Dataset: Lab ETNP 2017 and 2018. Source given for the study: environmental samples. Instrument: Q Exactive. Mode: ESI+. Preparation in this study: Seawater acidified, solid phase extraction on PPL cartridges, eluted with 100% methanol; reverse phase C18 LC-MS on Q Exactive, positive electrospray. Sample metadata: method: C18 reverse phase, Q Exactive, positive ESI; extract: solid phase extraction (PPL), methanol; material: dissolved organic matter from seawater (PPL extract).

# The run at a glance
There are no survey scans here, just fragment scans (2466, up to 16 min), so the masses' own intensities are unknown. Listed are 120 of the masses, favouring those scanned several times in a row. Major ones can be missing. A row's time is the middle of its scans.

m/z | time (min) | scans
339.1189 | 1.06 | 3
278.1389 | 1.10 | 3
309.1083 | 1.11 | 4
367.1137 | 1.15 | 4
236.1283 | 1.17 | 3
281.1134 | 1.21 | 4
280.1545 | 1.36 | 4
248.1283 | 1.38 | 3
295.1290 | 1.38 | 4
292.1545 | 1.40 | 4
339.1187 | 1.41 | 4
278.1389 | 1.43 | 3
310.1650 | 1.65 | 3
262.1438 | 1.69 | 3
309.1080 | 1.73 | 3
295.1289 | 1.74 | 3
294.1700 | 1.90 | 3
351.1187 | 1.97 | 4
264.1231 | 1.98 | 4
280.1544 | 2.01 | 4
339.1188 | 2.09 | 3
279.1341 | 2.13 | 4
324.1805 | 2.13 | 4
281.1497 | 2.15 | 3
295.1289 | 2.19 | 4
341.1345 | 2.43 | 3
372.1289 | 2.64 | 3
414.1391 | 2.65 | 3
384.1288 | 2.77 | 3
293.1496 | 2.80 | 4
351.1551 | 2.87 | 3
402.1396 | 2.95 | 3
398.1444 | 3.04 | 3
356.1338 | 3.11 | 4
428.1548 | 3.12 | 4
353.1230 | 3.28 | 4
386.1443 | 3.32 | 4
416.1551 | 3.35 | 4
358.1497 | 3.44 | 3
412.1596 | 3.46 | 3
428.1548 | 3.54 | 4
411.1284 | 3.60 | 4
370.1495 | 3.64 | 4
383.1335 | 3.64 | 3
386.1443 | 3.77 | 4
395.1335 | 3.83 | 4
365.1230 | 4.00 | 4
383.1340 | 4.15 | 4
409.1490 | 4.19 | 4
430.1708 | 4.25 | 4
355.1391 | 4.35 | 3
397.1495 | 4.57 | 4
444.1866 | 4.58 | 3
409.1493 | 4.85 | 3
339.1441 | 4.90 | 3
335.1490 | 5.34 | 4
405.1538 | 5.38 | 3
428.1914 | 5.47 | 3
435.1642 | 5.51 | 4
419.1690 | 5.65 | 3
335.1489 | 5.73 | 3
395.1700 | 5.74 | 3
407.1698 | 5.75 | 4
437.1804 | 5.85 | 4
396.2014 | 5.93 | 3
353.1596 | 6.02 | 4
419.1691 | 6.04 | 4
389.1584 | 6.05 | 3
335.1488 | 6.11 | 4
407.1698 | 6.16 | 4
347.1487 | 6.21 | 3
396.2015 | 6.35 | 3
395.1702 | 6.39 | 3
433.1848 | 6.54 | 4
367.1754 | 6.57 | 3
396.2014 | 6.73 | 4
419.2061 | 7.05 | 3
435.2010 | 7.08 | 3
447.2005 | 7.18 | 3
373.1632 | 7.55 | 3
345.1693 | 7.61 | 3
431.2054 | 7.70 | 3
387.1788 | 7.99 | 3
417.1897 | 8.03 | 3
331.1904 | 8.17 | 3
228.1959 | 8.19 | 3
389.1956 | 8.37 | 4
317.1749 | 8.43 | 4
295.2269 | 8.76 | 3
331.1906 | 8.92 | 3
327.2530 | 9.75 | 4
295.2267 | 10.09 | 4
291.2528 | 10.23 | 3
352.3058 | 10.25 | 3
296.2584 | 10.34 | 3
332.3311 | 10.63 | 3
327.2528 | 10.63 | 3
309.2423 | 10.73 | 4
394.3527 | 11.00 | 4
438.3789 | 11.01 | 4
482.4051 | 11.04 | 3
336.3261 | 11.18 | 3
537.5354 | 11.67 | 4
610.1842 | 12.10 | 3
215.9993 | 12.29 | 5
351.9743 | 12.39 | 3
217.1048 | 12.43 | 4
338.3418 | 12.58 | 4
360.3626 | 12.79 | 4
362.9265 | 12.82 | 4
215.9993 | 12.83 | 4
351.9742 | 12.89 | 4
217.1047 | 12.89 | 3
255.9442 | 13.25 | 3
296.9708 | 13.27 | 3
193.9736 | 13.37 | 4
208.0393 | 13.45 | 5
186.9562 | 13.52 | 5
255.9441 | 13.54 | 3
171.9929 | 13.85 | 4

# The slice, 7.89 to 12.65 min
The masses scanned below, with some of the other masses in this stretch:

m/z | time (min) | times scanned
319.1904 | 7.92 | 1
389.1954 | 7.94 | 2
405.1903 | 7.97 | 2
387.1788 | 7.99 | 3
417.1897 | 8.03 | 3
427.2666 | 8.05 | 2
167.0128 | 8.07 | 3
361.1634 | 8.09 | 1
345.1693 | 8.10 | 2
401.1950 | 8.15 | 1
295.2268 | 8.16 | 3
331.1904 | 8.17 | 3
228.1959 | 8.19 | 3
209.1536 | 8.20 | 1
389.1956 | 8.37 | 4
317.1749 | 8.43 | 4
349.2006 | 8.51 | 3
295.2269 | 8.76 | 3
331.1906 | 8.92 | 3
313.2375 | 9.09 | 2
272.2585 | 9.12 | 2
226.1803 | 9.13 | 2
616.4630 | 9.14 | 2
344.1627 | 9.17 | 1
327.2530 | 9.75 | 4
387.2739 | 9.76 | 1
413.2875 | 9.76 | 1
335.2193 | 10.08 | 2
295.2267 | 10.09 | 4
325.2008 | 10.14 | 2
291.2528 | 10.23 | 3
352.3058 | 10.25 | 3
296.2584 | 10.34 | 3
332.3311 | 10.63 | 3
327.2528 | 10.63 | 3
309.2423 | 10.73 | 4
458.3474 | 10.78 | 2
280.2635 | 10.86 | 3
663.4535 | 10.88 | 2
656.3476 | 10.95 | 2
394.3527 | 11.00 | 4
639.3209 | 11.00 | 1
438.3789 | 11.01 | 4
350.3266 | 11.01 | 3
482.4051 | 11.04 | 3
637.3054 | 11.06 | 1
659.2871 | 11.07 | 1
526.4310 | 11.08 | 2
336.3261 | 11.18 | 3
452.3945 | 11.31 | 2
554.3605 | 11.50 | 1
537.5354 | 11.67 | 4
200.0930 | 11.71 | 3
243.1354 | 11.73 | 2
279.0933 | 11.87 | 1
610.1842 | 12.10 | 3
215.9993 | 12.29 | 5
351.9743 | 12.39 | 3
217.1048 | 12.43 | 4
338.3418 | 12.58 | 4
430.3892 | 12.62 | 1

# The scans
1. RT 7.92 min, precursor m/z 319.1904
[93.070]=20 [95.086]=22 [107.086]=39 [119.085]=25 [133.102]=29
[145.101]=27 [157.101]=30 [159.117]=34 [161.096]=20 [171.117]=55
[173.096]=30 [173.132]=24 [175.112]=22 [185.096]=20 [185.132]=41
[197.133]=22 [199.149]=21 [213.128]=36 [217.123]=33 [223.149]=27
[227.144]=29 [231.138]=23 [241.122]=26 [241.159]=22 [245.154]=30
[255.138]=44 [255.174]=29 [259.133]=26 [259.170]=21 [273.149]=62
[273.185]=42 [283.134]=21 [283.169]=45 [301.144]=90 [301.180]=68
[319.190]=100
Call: Composition C19H27O4+; not identified further. Estimated probability 1.00.
Fragment ions: 93.070: C7H9+ | 95.086: C7H11+ | 107.086: C8H11+ | 119.085: C9H11+ | 133.102: C10H13+ (loss of C9H14O4) | 145.101: C11H13+ (loss of C8H14O4) | 157.101: C12H13+ (loss of C7H14O4) | 159.117: C12H15+ (loss of C7H12O4) | 161.096: C11H13O+ (loss of C8H14O3) | 171.117: C13H15+ (loss of C6H12O4) | 173.096: C12H13O+ (loss of C7H14O3) | 173.132: C13H17+ (loss of C6H10O4) | 175.112: C12H15O+ (loss of C7H12O3) | 185.096: C13H13O+ (loss of C6H14O3) | 185.132: C14H17+ (loss of C5H10O4) | 197.133: C15H17+ (loss of C4H10O4) | 199.149: C15H19+ (loss of C4H8O4) | 213.128: C15H17O+ (loss of C4H10O3) | 217.123: C14H17O2+ (loss of C5H10O2) | 223.149: C17H19+ | 227.144: C16H19O+ (loss of C3H8O3) | 231.138: C15H19O2+ (loss of C4H8O2) | 241.122: C16H17O2+ | 241.159: C17H21O+ (loss of C2H6O3) | 245.154: C16H21O2+ (loss of C3H6O2) | 255.138: C17H19O2+ | 255.174: C18H23O+ (loss of CH2O2 + H2O) | 259.133: C16H19O3+ (loss of C3H8O) | 259.170: C17H23O2+ (loss of C2H4O2) | 273.149: C17H21O3+ (loss of C2H6O) | 273.185: C18H25O2+ (loss of CH2O2) | 283.169: C19H23O2+ (loss of 2 H2O) | 301.180: C19H25O3+ (loss of H2O) | 319.190: C19H27O4+ precursor

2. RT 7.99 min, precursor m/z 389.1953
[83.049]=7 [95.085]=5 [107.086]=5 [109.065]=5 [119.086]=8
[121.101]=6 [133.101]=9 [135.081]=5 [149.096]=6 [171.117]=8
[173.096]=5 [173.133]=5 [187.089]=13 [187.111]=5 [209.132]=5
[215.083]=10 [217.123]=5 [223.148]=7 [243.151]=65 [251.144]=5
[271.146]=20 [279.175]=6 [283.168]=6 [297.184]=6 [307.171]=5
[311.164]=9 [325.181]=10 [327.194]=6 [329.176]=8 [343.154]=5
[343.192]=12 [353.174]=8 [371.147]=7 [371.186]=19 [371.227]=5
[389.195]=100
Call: C22H29O6+; most likely C22H28O6 as [M+H]+. No structure assigned.

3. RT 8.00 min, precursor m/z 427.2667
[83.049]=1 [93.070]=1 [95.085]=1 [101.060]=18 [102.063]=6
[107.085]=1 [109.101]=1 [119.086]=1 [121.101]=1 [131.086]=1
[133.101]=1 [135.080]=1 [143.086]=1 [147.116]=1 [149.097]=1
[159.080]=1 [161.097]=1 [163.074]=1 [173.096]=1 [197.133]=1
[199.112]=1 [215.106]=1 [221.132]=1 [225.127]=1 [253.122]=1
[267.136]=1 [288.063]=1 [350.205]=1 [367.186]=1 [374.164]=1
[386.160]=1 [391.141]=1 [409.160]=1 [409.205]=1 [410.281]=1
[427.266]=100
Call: C21H40NaO7+; most likely C21H40O7 as [M+Na]+. No structure assigned. Estimated probability 0.86. Likely class: Fatty Acyls. Another ion of the same compound would help confirm this.
Fragment ions: 83.049: C5H7O+ | 95.085: C7H11+ | 101.060: C5H9O2+ | 107.085: C8H11+ | 109.101: C8H13+ | 119.086: C9H11+ | 133.101: C10H13+ | 149.097: C10H13O+ | 199.112: C14H15O+ | 221.132: C17H17+ | 427.266: C21H40NaO7+ precursor

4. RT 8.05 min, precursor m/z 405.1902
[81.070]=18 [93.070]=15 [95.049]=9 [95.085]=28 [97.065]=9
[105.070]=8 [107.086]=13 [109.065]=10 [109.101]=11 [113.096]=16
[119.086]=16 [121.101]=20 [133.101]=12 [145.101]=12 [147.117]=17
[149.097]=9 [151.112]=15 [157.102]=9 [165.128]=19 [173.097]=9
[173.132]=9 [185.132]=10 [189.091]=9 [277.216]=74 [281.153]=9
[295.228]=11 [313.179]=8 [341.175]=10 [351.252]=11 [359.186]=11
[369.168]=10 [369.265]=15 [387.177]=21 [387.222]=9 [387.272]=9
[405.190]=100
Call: C22H29O7+; most likely C22H28O7 as [M+H]+. No structure assigned. Estimated probability 0.75.
Fragment ions: 81.070: C6H9+ | 93.070: C7H9+ | 95.049: C6H7O+ | 95.085: C7H11+ | 97.065: C6H9O+ | 105.070: C8H9+ | 107.086: C8H11+ | 109.065: C7H9O+ | 109.101: C8H13+ | 113.096: C7H13O+ | 119.086: C9H11+ | 121.101: C9H13+ | 133.101: C10H13+ | 145.101: C11H13+ | 147.117: C11H15+ | 149.097: C10H13O+ | 151.112: C10H15O+ | 157.102: C12H13+ | 165.128: C11H17O+ | 173.097: C12H13O+ | 173.132: C13H17+ | 185.132: C14H17+ | 189.091: C12H13O2+ | 281.153: C19H21O2+ (loss of C3H8O5) | 341.175: C21H25O4+ (loss of CH2O2 + H2O) | 359.186: C21H27O5+ (loss of CH2O2) | 405.190: C22H29O7+ precursor

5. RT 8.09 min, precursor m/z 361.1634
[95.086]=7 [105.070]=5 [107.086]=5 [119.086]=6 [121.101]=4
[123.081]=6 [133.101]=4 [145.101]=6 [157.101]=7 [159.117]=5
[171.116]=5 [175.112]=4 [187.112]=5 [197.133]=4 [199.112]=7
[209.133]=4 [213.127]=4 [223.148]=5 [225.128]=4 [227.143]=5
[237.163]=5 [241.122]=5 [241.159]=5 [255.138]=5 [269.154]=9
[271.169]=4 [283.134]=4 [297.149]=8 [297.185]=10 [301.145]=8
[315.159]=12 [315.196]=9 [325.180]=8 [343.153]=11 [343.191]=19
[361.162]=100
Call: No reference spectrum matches. Formula: undetermined. Precursor loses H2O to 343.153, CH2O2 to 315.159, C6H10O5 to 199.112. By mass alone: 159.117 C12H15+, 157.101 C12H13+, 145.101 C11H13+, 133.101 C10H13+, 123.081 C8H11O+, 121.101 C9H13+, 119.086 C9H11+, 107.086 C8H11+, 105.070 C8H9+, 95.086 C7H11+.

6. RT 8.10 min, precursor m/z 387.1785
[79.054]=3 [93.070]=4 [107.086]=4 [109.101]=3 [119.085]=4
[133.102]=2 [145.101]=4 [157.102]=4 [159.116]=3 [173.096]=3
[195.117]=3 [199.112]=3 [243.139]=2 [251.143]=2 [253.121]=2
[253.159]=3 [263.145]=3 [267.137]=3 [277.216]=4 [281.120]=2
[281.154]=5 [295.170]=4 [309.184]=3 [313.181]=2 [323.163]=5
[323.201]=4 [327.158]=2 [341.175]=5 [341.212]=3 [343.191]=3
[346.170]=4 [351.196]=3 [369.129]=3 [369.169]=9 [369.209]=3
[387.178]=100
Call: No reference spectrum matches. Formula: undetermined. Precursor loses H2O to 369.169, C2H4O2 to 327.158, CH2O2 + H2O to 323.163. By mass alone: 145.101 C11H13+, 133.102 C10H13+, 109.101 C8H13+, 107.086 C8H11+, 93.070 C7H9+, 79.054 C6H7+.

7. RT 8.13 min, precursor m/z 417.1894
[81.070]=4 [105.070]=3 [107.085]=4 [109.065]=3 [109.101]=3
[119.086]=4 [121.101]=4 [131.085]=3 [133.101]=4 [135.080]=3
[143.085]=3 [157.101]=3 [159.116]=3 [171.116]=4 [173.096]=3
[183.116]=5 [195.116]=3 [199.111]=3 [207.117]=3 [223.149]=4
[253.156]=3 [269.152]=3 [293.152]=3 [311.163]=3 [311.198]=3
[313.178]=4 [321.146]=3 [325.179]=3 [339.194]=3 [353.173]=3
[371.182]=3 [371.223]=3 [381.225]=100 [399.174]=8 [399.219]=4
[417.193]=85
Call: Best ion formula, uncertain: C23H29O7+. A better scan would help confirm this. Some main peaks are unassigned, so the spectrum may be mixed.

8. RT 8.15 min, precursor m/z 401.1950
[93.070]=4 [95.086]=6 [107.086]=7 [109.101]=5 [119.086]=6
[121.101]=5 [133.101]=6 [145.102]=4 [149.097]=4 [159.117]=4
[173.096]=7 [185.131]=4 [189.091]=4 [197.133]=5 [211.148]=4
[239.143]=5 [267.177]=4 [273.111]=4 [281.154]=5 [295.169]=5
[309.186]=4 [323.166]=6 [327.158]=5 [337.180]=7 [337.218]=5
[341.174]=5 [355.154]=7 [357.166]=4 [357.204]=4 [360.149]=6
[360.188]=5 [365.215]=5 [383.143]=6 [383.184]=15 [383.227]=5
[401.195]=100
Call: Best ion formula, uncertain: C23H29O6+. A better scan would help confirm this. Estimated probability 0.88.
Structure candidates for C23H28O6 [M+H]+, most likely first: CC12CCC(=O)C=C1CC(C(=O)O)C1C3CCC4(CCC(=O)O4)C3(C)CC3OC312 0.26 | CC12CC3OC34C(C3CC5(CC(=O)CCC54C)OC3=O)C1CCC21CCC(=O)O1 0.05 | CC12CCC(=O)C=C1CC(C(=O)O)C1C2C(=O)CC2(C)C1CCC21CCC(=O)O1 0.04 | CC12CCC(=O)C=C1C(O)C1C(=O)OC23CCC2(C)C(CCC24CCC(=O)O4)C13 0.03 | something else 0.62
Fragment ions: 93.070: C7H9+ | 95.086: C7H11+ | 107.086: C8H11+ | 109.101: C8H13+ | 119.086: C9H11+ | 121.101: C9H13+ | 133.101: C10H13+ | 145.102: C11H13+ | 149.097: C10H13O+ | 159.117: C12H15+ | 173.096: C12H13O+ | 189.091: C12H13O2+ | 197.133: C15H17+ | 211.148: C16H19+ (loss of C7H10O6) | 239.143: C17H19O+ (loss of C6H10O5) | 281.154: C19H21O2+ (loss of C4H8O4) | 295.169: C20H23O2+ (loss of C3H6O4) | 309.186: C21H25O2+ (loss of C2H4O4) | 327.158: C20H23O4+ (loss of C3H6O2) | 337.180: C22H25O3+ (loss of CH2O2 + H2O) | 355.154: C21H23O5+ (loss of C2H6O) | 401.195: C23H29O6+ precursor

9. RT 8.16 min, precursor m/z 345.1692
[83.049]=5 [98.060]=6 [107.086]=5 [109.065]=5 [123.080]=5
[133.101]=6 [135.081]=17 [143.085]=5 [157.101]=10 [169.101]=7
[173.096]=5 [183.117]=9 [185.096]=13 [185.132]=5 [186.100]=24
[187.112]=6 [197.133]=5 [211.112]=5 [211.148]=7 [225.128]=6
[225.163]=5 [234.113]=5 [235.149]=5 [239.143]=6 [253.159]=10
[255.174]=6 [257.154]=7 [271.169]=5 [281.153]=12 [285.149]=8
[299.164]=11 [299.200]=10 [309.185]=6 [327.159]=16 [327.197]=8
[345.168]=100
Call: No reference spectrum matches. Formula: undetermined. Precursor loses H2O to 327.159, CH2O2 to 299.164, CH2O2 + H2O to 281.153, C6H10O5 to 183.117. By mass alone: 169.101 C13H13+, 157.101 C12H13+, 143.085 C11H11+, 135.081 C9H11O+, 133.101 C10H13+, 123.080 C8H11O+, 109.065 C7H9O+, 107.086 C8H11+, 98.060 C5H8NO+, 83.049 C5H7O+.

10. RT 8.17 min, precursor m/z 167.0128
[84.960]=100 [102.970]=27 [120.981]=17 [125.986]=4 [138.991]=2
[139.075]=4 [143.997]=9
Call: Reads as inorganic or metal-containing ion. Estimated probability 0.80.

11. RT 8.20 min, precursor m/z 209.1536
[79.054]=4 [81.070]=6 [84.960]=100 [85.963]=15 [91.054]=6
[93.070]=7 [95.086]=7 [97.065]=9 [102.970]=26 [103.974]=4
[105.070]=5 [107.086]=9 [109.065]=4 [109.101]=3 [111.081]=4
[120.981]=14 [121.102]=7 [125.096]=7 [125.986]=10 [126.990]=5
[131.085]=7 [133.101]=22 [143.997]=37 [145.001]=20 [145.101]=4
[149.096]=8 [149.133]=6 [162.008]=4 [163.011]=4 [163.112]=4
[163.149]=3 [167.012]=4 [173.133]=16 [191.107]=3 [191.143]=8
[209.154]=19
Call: Composition C13H21O2+; not identified further. A better scan would help confirm this. Some main peaks are unassigned, so the spectrum may be mixed.

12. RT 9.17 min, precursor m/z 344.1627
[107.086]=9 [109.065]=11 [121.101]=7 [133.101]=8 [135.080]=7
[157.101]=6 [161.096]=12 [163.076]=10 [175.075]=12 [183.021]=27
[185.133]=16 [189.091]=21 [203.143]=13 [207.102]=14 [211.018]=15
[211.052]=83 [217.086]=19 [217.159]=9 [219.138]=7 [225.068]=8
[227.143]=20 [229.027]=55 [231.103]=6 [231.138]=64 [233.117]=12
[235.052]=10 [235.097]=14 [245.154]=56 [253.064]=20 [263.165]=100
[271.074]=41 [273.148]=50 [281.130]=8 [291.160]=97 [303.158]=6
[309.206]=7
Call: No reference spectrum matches. Formula: undetermined. Precursor loses C2H8NO4P to 203.143. By mass alone: 157.101 C12H13+, 135.080 C9H11O+, 133.101 C10H13+, 121.101 C9H13+, 109.065 C7H9O+, 107.086 C8H11+.

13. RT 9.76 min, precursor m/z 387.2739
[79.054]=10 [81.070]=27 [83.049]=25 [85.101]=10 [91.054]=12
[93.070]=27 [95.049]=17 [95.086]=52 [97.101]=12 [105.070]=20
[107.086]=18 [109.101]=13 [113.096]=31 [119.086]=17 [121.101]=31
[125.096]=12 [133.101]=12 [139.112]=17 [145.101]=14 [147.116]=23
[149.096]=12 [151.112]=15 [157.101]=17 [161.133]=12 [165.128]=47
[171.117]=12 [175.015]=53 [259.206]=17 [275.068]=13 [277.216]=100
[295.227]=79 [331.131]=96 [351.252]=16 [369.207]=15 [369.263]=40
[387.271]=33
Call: C21H39O6+; most likely C21H38O6 as [M+H]+. No structure assigned. Estimated probability 0.77.
Fragment ions: 79.054: C6H7+ | 81.070: C6H9+ | 83.049: C5H7O+ | 85.101: C6H13+ | 91.054: C7H7+ | 93.070: C7H9+ | 95.049: C6H7O+ | 95.086: C7H11+ | 97.101: C7H13+ | 105.070: C8H9+ | 107.086: C8H11+ | 109.101: C8H13+ | 113.096: C7H13O+ | 119.086: C9H11+ | 121.101: C9H13+ | 125.096: C8H13O+ | 133.101: C10H13+ | 139.112: C9H15O+ | 145.101: C11H13+ | 147.116: C11H15+ | 149.096: C10H13O+ | 151.112: C10H15O+ | 157.101: C12H13+ | 161.133: C12H17+ | 165.128: C11H17O+ | 171.117: C13H15+ | 259.206: C18H27O+ | 277.216: C18H29O2+ | 295.227: C18H31O3+ (loss of C3H8O3) | 351.252: C21H35O4+ (loss of 2 H2O) | 369.263: C21H37O5+ (loss of H2O) | 387.271: C21H39O6+ precursor

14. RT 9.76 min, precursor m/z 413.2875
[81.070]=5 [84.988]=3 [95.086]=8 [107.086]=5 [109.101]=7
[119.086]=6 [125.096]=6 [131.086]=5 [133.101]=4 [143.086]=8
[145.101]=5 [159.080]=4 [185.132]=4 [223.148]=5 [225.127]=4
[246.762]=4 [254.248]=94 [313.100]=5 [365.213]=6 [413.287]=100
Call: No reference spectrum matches. Formula: undetermined. By mass alone: 145.101 C11H13+, 143.086 C11H11+, 131.086 C10H11+, 125.096 C8H13O+, 119.086 C9H11+, 109.101 C8H13+, 107.086 C8H11+, 95.086 C7H11+, 81.070 C6H9+.

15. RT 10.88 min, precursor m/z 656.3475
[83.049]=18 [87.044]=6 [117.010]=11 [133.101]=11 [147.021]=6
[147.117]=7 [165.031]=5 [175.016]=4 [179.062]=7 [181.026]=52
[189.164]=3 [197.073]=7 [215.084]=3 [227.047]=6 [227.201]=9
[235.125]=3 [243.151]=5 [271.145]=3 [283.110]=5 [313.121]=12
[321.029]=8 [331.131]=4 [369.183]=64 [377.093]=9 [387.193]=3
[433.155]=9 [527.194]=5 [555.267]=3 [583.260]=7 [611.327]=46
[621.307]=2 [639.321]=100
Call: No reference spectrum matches. Tentative formulas, best first: C35H56Cl2NO6+ 0.08. Precursor loses NH3 to 639.321, CH3NO to 611.327. By mass alone: 147.117 C11H15+, 133.101 C10H13+, 87.044 C4H7O2+, 83.049 C5H7O+.

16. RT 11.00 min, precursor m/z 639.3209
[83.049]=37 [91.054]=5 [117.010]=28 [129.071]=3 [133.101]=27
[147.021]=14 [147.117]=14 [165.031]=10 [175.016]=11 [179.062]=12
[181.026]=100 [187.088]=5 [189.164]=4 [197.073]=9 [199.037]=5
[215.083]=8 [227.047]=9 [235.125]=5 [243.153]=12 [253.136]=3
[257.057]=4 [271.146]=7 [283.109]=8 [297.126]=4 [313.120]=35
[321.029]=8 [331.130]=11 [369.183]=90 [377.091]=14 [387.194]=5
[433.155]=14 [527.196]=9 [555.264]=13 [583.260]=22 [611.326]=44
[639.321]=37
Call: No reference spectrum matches. Formula: undetermined. Precursor loses CO to 611.326. By mass alone: 147.117 C11H15+, 133.101 C10H13+, 91.054 C7H7+, 83.049 C5H7O+.

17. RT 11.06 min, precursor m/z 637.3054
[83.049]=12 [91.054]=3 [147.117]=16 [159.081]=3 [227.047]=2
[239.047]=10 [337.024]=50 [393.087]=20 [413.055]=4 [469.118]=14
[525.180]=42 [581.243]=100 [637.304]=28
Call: Tentatively CC(C)(C)c1ccc(OP2(=O)OCC3(CO2)COP(=O)(Oc2ccc(C(C)(C)C)cc2C(C)(C)C)OC3)c(C(C)(C)C)c1 (C33H50O8P2, [M+H]+). Estimated probability 0.65. Likely class: Organic phosphoric acids and derivatives.
Structure candidates for C33H50O8P2 [M+H]+, most likely first: CC(C)(C)c1ccc(OP2(=O)OCC3(CO2)COP(=O)(Oc2ccc(C(C)(C)C)cc2C(C)(C)C)OC3)c(C(C)(C)C)c1 0.65 | something else 0.35
Fragment ions: 83.049: C5H7O+ | 147.117: C11H15+ | 239.047: C11H12O4P+ | 337.024: C11H15O8P2+ | 393.087: C15H23O8P2+ | 469.118: C21H27O8P2+ (loss of C12H24) | 525.180: C25H35O8P2+ (loss of C8H16) | 581.243: C29H43O8P2+ (loss of C4H8) | 637.304: C33H51O8P2+ precursor

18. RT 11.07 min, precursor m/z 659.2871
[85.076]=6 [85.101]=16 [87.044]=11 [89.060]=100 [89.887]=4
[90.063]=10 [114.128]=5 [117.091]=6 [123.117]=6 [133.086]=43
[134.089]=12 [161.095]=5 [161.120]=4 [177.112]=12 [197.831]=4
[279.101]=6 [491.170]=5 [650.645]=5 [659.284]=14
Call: Elutes with scan 17, and together they fit one molecule, C33H50O8P2, as [M+H]+ there and [M+Na]+ here. Tentatively CC(C)(C)c1ccc(OP2(=O)OCC3(CO2)COP(=O)(Oc2ccc(C(C)(C)C)cc2C(C)(C)C)OC3)c(C(C)(C)C)c1 (C33H50O8P2, [M+Na]+). Another ion of the same compound would help confirm this. Estimated probability 0.60.
Fragment ions: 85.101: C6H13+ | 87.044: C4H7O2+ | 117.091: C6H13O2+ | 123.117: C9H15+ | 161.095: C11H13O+ | 279.101: C18H15O3+ | 659.284: C33H50NaO8P2+ precursor

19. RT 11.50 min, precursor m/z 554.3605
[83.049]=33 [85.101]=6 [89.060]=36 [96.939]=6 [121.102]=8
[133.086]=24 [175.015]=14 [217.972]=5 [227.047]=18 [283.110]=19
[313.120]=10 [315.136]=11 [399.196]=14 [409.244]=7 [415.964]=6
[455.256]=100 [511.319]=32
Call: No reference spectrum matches. Tentative formulas, best first: C30H53NO6P+ 0.72. If right, neutral C30H52NO6P, [M+H]+. Under C30H53NO6P+: assigned product ions: 511.319 C28H48O6P+, 455.256 C24H40O6P+, 315.136 C15H24O5P+, 313.120 C15H22O5P+, 283.110 C14H20O4P+, 227.047 C10H12O4P+, 175.015 C6H8O4P+, 121.102 C9H13+, 85.101 C6H13+, 83.049 C5H7O+.

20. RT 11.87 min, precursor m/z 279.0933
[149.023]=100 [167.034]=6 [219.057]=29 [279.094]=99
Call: Best ion formula, uncertain: C18H16OP+. A better scan would help confirm this. Some main peaks are unassigned, so the spectrum may be mixed.

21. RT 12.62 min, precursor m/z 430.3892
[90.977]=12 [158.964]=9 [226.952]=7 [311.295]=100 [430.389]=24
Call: [M]+ of C25H52NO4; a weak lead is bis(2-hydroxyethyl)-methyl-(2-octadecanoyloxyethyl)azanium, CCCCCCCCCCCCCCCCCC(=O)OCC[N+](C)(CCO)CCO or something close to it. Estimated probability 0.58.
Fragment ions: 311.295: C20H39O2+ (loss of C5H13NO2) | 430.389: C25H52NO4+ precursor

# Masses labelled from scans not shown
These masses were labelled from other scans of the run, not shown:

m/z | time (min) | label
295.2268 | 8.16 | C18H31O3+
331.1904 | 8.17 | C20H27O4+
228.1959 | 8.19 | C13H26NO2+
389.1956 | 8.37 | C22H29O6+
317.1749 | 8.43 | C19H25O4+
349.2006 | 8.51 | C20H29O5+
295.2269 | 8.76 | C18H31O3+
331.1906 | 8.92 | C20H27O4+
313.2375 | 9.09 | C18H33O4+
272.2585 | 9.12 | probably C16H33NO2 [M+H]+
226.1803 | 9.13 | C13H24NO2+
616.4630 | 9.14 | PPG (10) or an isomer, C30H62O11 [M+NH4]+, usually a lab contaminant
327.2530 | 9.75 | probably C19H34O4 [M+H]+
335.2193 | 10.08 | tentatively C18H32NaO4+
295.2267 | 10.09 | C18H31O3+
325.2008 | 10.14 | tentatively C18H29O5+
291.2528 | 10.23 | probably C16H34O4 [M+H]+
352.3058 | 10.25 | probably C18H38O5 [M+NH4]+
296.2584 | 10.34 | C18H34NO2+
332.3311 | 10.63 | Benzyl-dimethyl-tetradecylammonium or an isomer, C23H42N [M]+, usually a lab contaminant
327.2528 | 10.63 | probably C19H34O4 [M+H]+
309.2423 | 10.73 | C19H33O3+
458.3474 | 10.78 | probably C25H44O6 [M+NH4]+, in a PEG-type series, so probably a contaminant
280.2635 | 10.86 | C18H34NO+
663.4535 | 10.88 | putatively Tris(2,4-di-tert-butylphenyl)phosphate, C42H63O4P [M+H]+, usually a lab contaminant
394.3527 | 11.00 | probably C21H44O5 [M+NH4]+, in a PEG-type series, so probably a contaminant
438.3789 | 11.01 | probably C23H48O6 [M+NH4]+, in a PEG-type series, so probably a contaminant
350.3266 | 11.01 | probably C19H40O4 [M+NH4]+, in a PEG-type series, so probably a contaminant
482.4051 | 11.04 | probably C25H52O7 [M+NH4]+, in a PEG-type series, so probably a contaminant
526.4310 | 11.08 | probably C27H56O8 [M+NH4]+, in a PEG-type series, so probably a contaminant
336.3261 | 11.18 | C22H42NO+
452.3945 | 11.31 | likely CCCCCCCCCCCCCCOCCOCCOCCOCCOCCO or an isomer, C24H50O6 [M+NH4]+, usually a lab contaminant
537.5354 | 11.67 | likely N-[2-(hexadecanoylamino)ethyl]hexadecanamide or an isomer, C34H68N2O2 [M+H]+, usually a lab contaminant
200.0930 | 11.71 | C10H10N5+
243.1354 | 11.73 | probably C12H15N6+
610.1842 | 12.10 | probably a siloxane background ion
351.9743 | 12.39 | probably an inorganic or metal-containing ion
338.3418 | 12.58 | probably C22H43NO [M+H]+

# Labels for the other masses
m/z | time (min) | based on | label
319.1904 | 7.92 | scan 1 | C19H27O4+
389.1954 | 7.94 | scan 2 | probably C22H28O6 [M+H]+
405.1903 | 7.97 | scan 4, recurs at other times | probably C22H28O7 [M+H]+ (perhaps background, or a peak's tail)
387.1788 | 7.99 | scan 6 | unlabelled
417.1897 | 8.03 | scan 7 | tentatively C23H29O7+ (the spectrum may be mixed)
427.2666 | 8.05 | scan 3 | probably C21H40O7 [M+Na]+
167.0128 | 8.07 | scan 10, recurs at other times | probably an inorganic or metal-containing ion (perhaps background, or a peak's tail)
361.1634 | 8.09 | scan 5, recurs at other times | unlabelled (perhaps background, or a peak's tail)
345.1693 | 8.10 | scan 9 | unlabelled
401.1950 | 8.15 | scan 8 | tentatively C23H29O6+
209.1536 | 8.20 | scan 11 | probably C13H21O2+ (the spectrum may be mixed)
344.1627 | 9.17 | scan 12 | unlabelled
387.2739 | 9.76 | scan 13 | probably C21H38O6 [M+H]+
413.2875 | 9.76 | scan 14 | unlabelled
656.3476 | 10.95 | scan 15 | unlabelled
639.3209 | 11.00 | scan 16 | unlabelled
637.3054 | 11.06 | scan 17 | tentatively CC(C)(C)c1ccc(OP2(=O)OCC3(CO2)COP(=O)(Oc2ccc(C(C)(C)C)cc2C(C)(C)C)OC3)c(C(C)(C)C)c1, C33H50O8P2 [M+H]+, usually a lab contaminant
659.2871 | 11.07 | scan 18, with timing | probably [M+Na]+ of the molecule that gives 637.3054 (C33H50O8P2), usually a lab contaminant
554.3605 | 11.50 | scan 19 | unlabelled
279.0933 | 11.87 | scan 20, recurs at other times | tentatively C18H16OP+ (the spectrum may be mixed) (perhaps background, or a peak's tail)
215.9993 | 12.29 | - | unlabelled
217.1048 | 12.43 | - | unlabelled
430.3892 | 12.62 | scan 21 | tentatively bis(2-hydroxyethyl)-methyl-(2-octadecanoyloxyethyl)azanium or an isomer, C25H52NO4 [M]+, usually a lab contaminant

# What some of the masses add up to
- At 11.06 min, 2 masses probably come from one molecule, tentatively CC(C)(C)c1ccc(OP2(=O)OCC3(CO2)COP(=O)(Oc2ccc(C(C)(C)C)cc2C(C)(C)C)OC3)c(C(C)(C)C)c1 (C33H50O8P2), usually a lab contaminant: 637.3054 [M+H]+ and 659.2871 [M+Na]+.